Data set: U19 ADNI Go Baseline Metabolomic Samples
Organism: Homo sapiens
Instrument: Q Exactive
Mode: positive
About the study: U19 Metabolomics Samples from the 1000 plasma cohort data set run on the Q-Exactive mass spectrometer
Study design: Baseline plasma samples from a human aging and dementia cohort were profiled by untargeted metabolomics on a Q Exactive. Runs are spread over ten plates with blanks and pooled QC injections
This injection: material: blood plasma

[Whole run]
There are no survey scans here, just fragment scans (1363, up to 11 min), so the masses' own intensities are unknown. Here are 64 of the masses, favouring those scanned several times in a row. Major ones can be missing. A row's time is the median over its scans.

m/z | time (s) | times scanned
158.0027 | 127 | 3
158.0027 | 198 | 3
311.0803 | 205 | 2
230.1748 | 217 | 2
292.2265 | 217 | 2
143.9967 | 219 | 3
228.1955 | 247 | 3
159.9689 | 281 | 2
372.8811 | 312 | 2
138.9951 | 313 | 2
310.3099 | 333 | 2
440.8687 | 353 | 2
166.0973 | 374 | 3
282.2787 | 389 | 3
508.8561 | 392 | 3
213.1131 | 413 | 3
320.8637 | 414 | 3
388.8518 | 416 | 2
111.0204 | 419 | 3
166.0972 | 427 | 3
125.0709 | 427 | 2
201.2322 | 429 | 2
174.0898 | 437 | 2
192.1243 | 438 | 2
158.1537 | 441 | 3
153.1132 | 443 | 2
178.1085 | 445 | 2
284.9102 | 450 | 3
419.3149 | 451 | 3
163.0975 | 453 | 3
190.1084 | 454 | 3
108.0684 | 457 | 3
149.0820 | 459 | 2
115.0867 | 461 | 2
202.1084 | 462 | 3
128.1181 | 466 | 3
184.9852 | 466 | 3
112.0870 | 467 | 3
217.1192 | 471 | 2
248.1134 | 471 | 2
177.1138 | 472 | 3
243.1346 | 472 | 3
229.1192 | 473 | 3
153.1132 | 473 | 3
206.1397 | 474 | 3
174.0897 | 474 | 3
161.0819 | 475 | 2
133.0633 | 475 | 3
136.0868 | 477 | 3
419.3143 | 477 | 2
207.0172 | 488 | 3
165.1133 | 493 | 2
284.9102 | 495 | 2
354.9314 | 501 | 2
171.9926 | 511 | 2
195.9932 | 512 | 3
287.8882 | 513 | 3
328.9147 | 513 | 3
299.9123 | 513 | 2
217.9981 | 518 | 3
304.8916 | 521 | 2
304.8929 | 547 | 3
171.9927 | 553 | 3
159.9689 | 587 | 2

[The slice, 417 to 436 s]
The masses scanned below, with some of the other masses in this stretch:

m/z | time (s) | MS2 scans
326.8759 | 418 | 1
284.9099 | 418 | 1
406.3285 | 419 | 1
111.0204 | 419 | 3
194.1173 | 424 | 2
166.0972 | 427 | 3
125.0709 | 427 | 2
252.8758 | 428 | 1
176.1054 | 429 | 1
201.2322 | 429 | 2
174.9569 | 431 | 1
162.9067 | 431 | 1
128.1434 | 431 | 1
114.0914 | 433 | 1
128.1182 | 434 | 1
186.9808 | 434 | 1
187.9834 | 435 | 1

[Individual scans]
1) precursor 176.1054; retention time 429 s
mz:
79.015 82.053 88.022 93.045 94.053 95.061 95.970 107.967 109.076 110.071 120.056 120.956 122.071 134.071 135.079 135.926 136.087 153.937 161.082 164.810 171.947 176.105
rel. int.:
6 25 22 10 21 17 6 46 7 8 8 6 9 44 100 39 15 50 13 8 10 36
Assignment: Fragments with one fitting formula: 136.087 C7H10N3+, 134.071 C7H8N3+, 122.071 C6H8N3+, 120.056 C6H6N3+, 110.071 C5H8N3+. No confident formula. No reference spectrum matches.

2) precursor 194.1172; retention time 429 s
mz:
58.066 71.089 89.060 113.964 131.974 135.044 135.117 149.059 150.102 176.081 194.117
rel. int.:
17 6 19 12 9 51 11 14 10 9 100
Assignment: Precursor loses C2H7N to 149.059, C3H9N to 135.044. Ion C11H16NO2+, likely [M+H]+ of C11H15NO2; structure open.

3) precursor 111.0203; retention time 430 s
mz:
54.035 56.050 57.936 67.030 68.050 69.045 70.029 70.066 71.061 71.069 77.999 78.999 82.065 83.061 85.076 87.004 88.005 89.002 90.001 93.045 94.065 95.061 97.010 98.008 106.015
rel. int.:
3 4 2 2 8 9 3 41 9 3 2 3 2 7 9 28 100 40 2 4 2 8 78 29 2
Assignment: No confident formula. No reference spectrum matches.

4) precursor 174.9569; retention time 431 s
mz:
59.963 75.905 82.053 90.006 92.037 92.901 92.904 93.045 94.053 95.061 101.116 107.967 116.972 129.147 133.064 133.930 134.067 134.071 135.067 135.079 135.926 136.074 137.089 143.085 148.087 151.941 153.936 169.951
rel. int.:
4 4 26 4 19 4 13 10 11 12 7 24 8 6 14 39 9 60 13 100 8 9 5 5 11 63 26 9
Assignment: Reads as inorganic or metal-containing ion. A better scan would help confirm this.

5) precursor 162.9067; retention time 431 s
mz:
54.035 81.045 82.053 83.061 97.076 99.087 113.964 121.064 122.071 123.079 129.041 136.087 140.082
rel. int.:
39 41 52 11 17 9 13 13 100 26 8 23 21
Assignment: No confident formula. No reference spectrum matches.

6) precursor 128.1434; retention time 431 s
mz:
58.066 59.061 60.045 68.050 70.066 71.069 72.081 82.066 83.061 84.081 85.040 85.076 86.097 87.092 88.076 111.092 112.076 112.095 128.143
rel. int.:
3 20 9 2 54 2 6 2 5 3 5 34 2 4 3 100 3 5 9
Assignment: Ion C8H18N+, likely [M+H]+ of C8H17N; structure open. Some main peaks are unassigned, so the spectrum may be mixed.

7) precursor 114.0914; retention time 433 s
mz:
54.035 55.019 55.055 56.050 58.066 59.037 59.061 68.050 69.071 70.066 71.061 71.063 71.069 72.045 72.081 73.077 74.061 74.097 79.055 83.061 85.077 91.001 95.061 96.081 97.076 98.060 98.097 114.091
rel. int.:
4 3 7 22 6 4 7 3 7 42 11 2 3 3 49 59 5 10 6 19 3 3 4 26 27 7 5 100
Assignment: Precursor loses H2O to 96.081, H2O + NH3 to 79.055, C2H2O to 72.081, CH3NO to 69.071. Ion C6H12NO+, likely [M+H]+ of C6H11NO; structure open.

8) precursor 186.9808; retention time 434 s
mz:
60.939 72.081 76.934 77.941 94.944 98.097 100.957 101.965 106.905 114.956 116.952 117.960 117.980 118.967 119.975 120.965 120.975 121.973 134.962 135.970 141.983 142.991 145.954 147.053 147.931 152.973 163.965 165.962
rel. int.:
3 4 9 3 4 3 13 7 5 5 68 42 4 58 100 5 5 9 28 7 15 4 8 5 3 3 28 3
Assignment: Reads as inorganic or metal-containing ion.

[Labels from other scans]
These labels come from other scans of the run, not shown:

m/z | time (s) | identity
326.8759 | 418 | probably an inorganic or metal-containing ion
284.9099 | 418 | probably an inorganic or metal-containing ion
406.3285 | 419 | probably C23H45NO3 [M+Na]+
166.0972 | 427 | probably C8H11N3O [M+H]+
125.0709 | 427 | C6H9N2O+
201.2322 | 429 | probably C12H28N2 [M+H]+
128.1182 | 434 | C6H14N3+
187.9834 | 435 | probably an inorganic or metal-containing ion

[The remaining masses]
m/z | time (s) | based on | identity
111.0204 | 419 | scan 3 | unlabelled
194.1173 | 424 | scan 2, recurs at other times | probably C11H15NO2 [M+H]+ (perhaps background, or a peak's tail)
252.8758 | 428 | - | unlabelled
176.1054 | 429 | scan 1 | unlabelled
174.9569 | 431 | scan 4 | probably an inorganic or metal-containing ion
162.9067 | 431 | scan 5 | unlabelled
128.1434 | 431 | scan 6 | probably C8H17N [M+H]+ (the spectrum may be mixed)
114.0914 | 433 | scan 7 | probably C6H11NO [M+H]+
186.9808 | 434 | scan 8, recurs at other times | probably an inorganic or metal-containing ion (perhaps background, or a peak's tail)